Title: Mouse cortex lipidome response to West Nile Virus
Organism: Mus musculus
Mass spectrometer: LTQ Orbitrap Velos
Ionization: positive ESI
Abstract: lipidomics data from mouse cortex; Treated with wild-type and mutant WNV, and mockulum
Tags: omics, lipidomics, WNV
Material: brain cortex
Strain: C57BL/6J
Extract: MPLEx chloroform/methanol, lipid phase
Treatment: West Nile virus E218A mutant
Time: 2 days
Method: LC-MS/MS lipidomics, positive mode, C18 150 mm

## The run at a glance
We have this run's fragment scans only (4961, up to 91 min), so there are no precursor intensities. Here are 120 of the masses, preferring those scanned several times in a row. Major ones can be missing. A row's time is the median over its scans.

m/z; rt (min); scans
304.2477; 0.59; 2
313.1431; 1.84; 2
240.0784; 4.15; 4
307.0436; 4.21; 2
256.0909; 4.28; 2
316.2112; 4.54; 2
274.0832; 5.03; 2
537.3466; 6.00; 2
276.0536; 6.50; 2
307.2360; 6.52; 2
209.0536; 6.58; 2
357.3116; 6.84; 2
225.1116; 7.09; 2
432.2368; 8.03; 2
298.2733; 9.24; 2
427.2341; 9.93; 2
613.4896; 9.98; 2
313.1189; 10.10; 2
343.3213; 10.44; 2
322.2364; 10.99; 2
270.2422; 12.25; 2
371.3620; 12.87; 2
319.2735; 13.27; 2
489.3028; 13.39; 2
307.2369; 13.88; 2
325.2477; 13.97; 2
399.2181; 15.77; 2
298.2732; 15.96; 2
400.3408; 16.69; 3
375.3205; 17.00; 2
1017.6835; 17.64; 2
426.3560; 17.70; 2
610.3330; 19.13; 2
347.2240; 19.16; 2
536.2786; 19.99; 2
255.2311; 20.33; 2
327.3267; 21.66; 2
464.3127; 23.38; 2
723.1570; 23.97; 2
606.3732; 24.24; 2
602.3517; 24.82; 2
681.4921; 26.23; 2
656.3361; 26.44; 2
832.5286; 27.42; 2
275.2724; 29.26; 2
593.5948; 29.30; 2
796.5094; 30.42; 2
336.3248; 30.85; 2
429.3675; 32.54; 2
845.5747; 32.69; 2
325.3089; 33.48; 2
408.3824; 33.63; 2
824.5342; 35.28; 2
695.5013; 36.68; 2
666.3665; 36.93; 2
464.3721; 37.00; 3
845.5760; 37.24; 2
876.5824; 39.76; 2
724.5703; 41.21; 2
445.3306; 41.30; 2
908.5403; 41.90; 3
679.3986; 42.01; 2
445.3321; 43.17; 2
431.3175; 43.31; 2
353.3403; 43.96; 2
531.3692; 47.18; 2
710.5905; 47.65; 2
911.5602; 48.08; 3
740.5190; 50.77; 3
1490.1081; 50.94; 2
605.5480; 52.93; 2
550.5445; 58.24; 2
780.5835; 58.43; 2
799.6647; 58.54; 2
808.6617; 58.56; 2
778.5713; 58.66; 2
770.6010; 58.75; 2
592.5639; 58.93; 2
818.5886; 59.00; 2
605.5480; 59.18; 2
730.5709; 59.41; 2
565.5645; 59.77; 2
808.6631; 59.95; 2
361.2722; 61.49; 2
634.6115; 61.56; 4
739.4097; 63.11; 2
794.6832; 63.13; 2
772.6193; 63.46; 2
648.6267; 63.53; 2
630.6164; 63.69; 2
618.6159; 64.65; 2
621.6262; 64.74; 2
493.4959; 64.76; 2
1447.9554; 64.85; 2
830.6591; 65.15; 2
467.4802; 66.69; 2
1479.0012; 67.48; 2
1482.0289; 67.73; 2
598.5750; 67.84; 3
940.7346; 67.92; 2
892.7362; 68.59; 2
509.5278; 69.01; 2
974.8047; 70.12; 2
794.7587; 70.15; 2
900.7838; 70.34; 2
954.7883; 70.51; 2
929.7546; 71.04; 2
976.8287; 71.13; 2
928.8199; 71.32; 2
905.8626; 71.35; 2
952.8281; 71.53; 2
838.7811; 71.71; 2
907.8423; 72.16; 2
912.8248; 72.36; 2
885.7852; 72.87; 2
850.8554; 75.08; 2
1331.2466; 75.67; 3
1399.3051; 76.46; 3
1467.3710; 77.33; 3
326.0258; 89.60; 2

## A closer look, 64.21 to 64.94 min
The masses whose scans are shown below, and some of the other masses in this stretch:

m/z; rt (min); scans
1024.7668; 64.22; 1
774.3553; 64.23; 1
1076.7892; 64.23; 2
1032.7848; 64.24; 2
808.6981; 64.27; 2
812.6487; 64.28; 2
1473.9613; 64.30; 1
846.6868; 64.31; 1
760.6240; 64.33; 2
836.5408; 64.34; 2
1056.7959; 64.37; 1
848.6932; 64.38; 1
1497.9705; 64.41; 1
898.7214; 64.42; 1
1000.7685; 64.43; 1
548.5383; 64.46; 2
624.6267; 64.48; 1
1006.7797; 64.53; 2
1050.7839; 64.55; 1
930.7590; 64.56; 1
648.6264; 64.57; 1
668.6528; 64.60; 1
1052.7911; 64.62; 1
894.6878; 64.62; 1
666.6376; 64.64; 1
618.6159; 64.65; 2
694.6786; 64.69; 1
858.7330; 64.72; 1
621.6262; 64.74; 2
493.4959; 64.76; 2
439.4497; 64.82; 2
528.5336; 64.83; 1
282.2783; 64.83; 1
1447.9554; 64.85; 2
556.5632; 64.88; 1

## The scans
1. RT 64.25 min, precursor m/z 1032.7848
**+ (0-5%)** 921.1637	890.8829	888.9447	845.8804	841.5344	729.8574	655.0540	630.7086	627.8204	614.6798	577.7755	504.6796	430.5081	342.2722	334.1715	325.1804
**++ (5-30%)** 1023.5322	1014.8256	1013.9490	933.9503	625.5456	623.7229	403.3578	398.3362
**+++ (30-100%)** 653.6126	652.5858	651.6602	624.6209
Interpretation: Ion formula probably C61H109NO9P+. What was isolated is the M+2 isotope of that ion.

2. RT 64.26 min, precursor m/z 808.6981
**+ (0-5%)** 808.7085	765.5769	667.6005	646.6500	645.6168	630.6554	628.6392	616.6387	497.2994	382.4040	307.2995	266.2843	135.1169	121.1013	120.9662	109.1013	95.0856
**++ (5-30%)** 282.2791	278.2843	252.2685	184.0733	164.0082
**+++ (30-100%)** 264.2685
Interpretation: Ion C49H94NO7+, likely [M+H-H2O]+ of C49H95NO8; structure open.
Annotated peaks:
m/z 252.2685 C17H34N+
m/z 264.2685 C18H34N+
m/z 278.2843 C19H36N+
m/z 282.2791 C18H36NO+
m/z 630.6554 C43H84NO+
m/z 808.7085 C49H94NO7+ (precursor)

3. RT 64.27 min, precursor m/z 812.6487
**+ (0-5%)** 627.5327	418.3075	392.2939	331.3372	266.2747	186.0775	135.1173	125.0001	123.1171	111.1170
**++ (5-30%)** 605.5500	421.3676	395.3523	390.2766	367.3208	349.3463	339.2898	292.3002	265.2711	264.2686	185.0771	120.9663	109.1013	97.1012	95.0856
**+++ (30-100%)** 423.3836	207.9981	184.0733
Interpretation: The ion is C47H91NO7P+. Class: Glycerophospholipids.
Annotated peaks:
m/z 95.0856 C7H11+
m/z 97.1012 C7H13+
m/z 109.1013 C8H13+
m/z 111.1170 C8H15+
m/z 184.0733 C5H15NO4P+
m/z 264.2686 C18H34N+
m/z 292.3002 C20H38N+
m/z 339.2898 C21H39O3+
m/z 349.3463 C24H45O+
m/z 367.3208 C23H43O3+
m/z 390.2766 C20H41NO4P+
m/z 395.3523 C25H47O3+
m/z 418.3075 C22H45NO4P+
m/z 421.3676 C27H49O3+
m/z 423.3836 C27H51O3+
m/z 605.5500 C39H73O4+

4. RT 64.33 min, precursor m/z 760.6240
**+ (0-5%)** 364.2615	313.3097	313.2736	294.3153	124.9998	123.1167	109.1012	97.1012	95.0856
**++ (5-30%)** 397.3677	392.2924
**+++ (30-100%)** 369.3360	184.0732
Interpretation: Ion C43H87NO7P+, likely [M+H]+ of C43H86NO7P; structure open. Class: Glycerophospholipids.
Annotated peaks:
m/z 184.0732 C5H15NO4P+
m/z 294.3153 C20H40N+
m/z 369.3360 C23H45O3+
m/z 392.2924 C20H43NO4P+
m/z 397.3677 C25H49O3+

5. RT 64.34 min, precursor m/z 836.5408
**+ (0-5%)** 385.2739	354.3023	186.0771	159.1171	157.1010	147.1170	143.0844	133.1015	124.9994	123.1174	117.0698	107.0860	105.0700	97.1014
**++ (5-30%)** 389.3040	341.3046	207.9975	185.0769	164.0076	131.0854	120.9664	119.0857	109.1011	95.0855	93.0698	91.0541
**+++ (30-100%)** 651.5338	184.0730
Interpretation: Fragments are those of a phosphatidylserine. Mass fits PS 40:6, C46H78NO10P, as [M+H]+. Sum composition; the individual chains are not resolved.
Annotated peaks:
m/z 91.0541 C7H7+
m/z 93.0698 C7H9+
m/z 95.0855 C7H11+
m/z 105.0700 C8H9+
m/z 107.0860 C8H11+
m/z 109.1011 C8H13+
m/z 117.0698 C9H9+
m/z 119.0857 C9H11+
m/z 131.0854 C10H11+
m/z 341.3046 C21H41O3+
m/z 389.3040 C25H41O3+

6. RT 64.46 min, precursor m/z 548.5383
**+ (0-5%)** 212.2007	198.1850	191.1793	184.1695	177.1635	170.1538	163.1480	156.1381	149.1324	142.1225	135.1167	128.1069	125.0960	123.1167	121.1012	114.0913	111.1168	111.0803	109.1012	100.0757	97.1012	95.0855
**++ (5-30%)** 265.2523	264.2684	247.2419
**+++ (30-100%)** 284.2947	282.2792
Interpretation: The ion is C36H70NO2+. Class: Fatty Acyls.
Annotated peaks:
m/z 247.2419 C18H31+
m/z 264.2684 C18H34N+
m/z 265.2523 C18H33O+
m/z 282.2792 C18H36NO+
m/z 284.2947 C18H38NO+

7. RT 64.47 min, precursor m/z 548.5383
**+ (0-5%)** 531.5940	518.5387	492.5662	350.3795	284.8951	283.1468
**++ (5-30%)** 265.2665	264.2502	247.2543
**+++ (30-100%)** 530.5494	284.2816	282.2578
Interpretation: The ion is C36H70NO2+. A better scan would help confirm this. Some main peaks are unassigned, so the spectrum may be mixed.

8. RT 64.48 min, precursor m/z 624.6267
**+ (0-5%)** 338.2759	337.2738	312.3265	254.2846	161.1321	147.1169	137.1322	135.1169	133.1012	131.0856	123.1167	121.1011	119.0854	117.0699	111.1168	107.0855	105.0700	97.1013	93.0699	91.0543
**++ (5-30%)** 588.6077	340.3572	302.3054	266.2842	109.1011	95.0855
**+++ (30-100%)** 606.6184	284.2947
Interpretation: Ion C40H82NO3+, likely [M+H]+ of C40H81NO3; structure open. Class: Sphingolipids.
Annotated peaks:
m/z 95.0855 C7H11+
m/z 109.1011 C8H13+
m/z 119.0854 C9H11+
m/z 266.2842 C18H36N+
m/z 284.2947 C18H38NO+
m/z 302.3054 C18H40NO2+
m/z 340.3572 C22H46NO+
m/z 588.6077 C40H78NO+ (loss of 2 H2O)
m/z 606.6184 C40H80NO2+ (loss of H2O)

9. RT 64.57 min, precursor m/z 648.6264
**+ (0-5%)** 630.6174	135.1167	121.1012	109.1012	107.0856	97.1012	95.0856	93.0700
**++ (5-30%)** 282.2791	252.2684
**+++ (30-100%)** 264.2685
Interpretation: Cer 18:1;O2/24:1, C42H81NO3, [M+H]+; ceramide by its class-specific fragments.
Annotated peaks:
m/z 252.2684 C17H34N+
m/z 264.2685 C18H34N+
m/z 282.2791 C18H36NO+

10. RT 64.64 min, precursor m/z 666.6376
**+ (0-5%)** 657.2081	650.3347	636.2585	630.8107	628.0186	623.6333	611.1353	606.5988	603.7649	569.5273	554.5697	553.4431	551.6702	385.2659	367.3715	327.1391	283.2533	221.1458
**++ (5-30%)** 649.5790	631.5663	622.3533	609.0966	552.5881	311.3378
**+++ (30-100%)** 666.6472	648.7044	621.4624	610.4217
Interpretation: Ion formula probably C42H84NO4+. Some main peaks are unassigned, so the spectrum may be mixed.

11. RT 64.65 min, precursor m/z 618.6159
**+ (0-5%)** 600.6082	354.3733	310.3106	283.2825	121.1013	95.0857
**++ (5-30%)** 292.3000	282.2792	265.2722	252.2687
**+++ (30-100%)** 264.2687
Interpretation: ceramide; Cer 18:1;O2/23:0; C41H81NO3; [M+H-H2O]+.
Annotated peaks:
m/z 252.2687 C17H34N+
m/z 264.2687 C18H34N+
m/z 282.2792 C18H36NO+
m/z 292.3000 C20H38N+

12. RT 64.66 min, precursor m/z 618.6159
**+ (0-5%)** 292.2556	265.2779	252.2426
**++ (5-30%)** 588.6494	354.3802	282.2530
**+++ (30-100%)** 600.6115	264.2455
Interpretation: Likely inorganic or metal-containing ion. A better scan would help confirm this.

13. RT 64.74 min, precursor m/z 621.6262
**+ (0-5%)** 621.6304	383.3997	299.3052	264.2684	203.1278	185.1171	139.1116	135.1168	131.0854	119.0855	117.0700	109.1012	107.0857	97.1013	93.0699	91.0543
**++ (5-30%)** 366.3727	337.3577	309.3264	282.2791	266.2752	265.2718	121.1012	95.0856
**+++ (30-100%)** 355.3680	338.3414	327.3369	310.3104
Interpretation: Ion C40H81N2O2+, likely [M+H]+ of C40H80N2O2; structure open.
Annotated peaks:
m/z 95.0856 C7H11+
m/z 121.1012 C9H13+
m/z 264.2684 C18H34N+
m/z 282.2791 C18H36NO+
m/z 309.3264 C20H41N2+
m/z 310.3104 C20H40NO+
m/z 327.3369 C20H43N2O+
m/z 337.3577 C22H45N2+
m/z 338.3414 C22H44NO+
m/z 355.3680 C22H47N2O+
m/z 366.3727 C24H48NO+
m/z 621.6304 C40H81N2O2+ (precursor)
Structure candidates for C40H80N2O2 [M+H]+, most likely first:
CCCCCCCCCCCCCCCCCCCC(=O)NCCNC(=O)CCCCCCCCCCCCCCCCC (in silico), p=0.21
none of these, p=0.79

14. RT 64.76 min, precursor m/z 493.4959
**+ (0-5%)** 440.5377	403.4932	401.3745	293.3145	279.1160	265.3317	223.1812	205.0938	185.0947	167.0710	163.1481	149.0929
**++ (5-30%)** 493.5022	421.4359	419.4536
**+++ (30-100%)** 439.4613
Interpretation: Ion formula probably C33H65O2+. This ion alone may not settle the call.

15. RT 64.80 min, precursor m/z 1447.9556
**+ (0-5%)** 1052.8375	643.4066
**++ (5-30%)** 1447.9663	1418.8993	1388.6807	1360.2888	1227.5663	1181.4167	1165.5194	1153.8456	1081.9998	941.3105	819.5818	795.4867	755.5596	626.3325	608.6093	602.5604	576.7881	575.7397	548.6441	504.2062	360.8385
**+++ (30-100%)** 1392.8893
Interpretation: Ion formula probably C81H141O17P2+. This ion alone may not settle the call. Some main peaks are unassigned, so the spectrum may be mixed.

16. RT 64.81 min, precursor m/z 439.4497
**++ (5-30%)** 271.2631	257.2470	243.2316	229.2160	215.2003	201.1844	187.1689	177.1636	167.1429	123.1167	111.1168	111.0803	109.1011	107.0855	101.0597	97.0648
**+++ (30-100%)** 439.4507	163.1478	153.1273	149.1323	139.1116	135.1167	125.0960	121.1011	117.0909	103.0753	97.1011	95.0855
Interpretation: Ion C29H59O2+, likely [M+H]+ of C29H58O2; structure open.
Annotated peaks:
m/z 95.0855 C7H11+
m/z 97.0648 C6H9O+
m/z 97.1011 C7H13+
m/z 101.0597 C5H9O2+
m/z 103.0753 C5H11O2+
m/z 107.0855 C8H11+
m/z 109.1011 C8H13+
m/z 111.0803 C7H11O+
m/z 111.1168 C8H15+
m/z 117.0909 C6H13O2+
m/z 121.1011 C9H13+
m/z 123.1167 C9H15+
m/z 125.0960 C8H13O+
m/z 135.1167 C10H15+
m/z 139.1116 C9H15O+
m/z 149.1323 C11H17+
m/z 153.1273 C10H17O+
m/z 163.1478 C12H19+
m/z 167.1429 C11H19O+
m/z 177.1636 C13H21+
m/z 187.1689 C11H23O2+
m/z 201.1844 C12H25O2+
m/z 215.2003 C13H27O2+
m/z 229.2160 C14H29O2+
m/z 243.2316 C15H31O2+
m/z 257.2470 C16H33O2+
m/z 271.2631 C17H35O2+
m/z 439.4507 C29H59O2+ (precursor)
Structure candidates for C29H58O2 [M+H]+, most likely first:
Methyl octacosanoate, CCCCCCCCCCCCCCCCCCCCCCCCCCCC(=O)OC, p=0.24
ethyl heptacosanoate, CCCCCCCCCCCCCCCCCCCCCCCCCCC(=O)OCC, p=0.04
pentyl tetracosanoate, CCCCCCCCCCCCCCCCCCCCCCCC(=O)OCCCCC, p=0.04
none of these, p=0.68

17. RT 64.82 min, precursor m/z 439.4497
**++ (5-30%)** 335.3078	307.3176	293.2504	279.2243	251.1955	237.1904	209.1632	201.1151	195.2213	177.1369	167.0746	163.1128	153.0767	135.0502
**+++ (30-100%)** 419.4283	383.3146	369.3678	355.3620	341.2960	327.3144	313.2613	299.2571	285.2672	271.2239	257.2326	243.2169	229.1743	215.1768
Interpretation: The ion is C29H59O2+. A better scan would help confirm this. Some main peaks are unassigned, so the spectrum may be mixed.

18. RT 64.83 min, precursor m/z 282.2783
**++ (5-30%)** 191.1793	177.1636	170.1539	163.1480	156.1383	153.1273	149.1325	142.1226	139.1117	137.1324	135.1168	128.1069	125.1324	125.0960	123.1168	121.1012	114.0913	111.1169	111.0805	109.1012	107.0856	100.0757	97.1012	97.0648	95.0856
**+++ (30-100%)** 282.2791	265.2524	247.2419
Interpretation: Tentatively the lipid FA 18:1 amide (C18H35NO, [M+H]+).
Annotated peaks:
m/z 95.0856 C7H11+
m/z 97.0648 C6H9O+
m/z 97.1012 C7H13+
m/z 100.0757 C5H10NO+
m/z 107.0856 C8H11+
m/z 109.1012 C8H13+
m/z 111.0805 C7H11O+
m/z 111.1169 C8H15+
m/z 114.0913 C6H12NO+
m/z 121.1012 C9H13+
m/z 123.1168 C9H15+
m/z 125.0960 C8H13O+
m/z 125.1324 C9H17+
m/z 128.1069 C7H14NO+
m/z 135.1168 C10H15+
m/z 137.1324 C10H17+
m/z 139.1117 C9H15O+
m/z 142.1226 C8H16NO+
m/z 149.1325 C11H17+
m/z 153.1273 C10H17O+
m/z 156.1383 C9H18NO+
m/z 170.1539 C10H20NO+
m/z 247.2419 C18H31+ (loss of H2O + NH3)
m/z 265.2524 C18H33O+ (loss of NH3)
m/z 282.2791 C18H36NO+ (precursor)

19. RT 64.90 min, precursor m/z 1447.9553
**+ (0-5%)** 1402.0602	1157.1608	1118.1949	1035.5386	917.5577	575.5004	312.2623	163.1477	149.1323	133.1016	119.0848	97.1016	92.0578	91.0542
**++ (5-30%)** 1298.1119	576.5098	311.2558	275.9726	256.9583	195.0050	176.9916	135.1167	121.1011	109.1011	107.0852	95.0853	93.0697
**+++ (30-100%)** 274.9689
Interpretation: Ion formula probably C81H141O17P2+. This ion alone may not settle the call.

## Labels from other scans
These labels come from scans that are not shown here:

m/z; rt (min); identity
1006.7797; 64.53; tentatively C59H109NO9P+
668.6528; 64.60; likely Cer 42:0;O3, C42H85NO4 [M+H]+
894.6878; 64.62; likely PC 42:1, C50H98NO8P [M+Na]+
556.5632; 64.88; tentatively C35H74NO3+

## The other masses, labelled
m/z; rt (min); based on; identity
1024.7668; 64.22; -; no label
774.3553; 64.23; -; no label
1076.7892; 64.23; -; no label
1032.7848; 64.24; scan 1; perhaps an isotope peak of C61H109NO9P+
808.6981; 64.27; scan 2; probably C49H95NO8 [M+H-H2O]+
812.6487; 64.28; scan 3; C47H91NO7P+
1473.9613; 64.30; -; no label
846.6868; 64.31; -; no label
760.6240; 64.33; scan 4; probably C43H86NO7P [M+H]+
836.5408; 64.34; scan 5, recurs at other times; PS 40:6, C46H78NO10P [M+H]+ (perhaps background, or a peak's tail)
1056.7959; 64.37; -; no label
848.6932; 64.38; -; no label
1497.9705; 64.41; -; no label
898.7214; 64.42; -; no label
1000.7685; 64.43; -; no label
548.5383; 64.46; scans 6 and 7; C36H70NO2+
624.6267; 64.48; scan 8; probably C40H81NO3 [M+H]+
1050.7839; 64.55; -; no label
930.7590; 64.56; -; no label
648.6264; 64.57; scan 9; Cer 18:1;O2/24:1, C42H81NO3 [M+H]+
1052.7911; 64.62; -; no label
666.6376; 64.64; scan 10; tentatively C42H84NO4+ (the spectrum may be mixed)
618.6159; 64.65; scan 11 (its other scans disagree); Cer 18:1;O2/23:0, C41H81NO3 [M+H-H2O]+
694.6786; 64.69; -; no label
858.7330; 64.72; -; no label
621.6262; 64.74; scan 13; probably C40H80N2O2 [M+H]+
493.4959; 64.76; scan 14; tentatively C33H65O2+
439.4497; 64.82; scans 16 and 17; probably C29H58O2 [M+H]+
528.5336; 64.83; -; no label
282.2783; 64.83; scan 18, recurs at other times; tentatively FA 18:1 amide, C18H35NO [M+H]+, usually a lab contaminant (perhaps background, or a peak's tail)
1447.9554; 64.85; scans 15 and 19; tentatively C81H141O17P2+ (the spectrum may be mixed)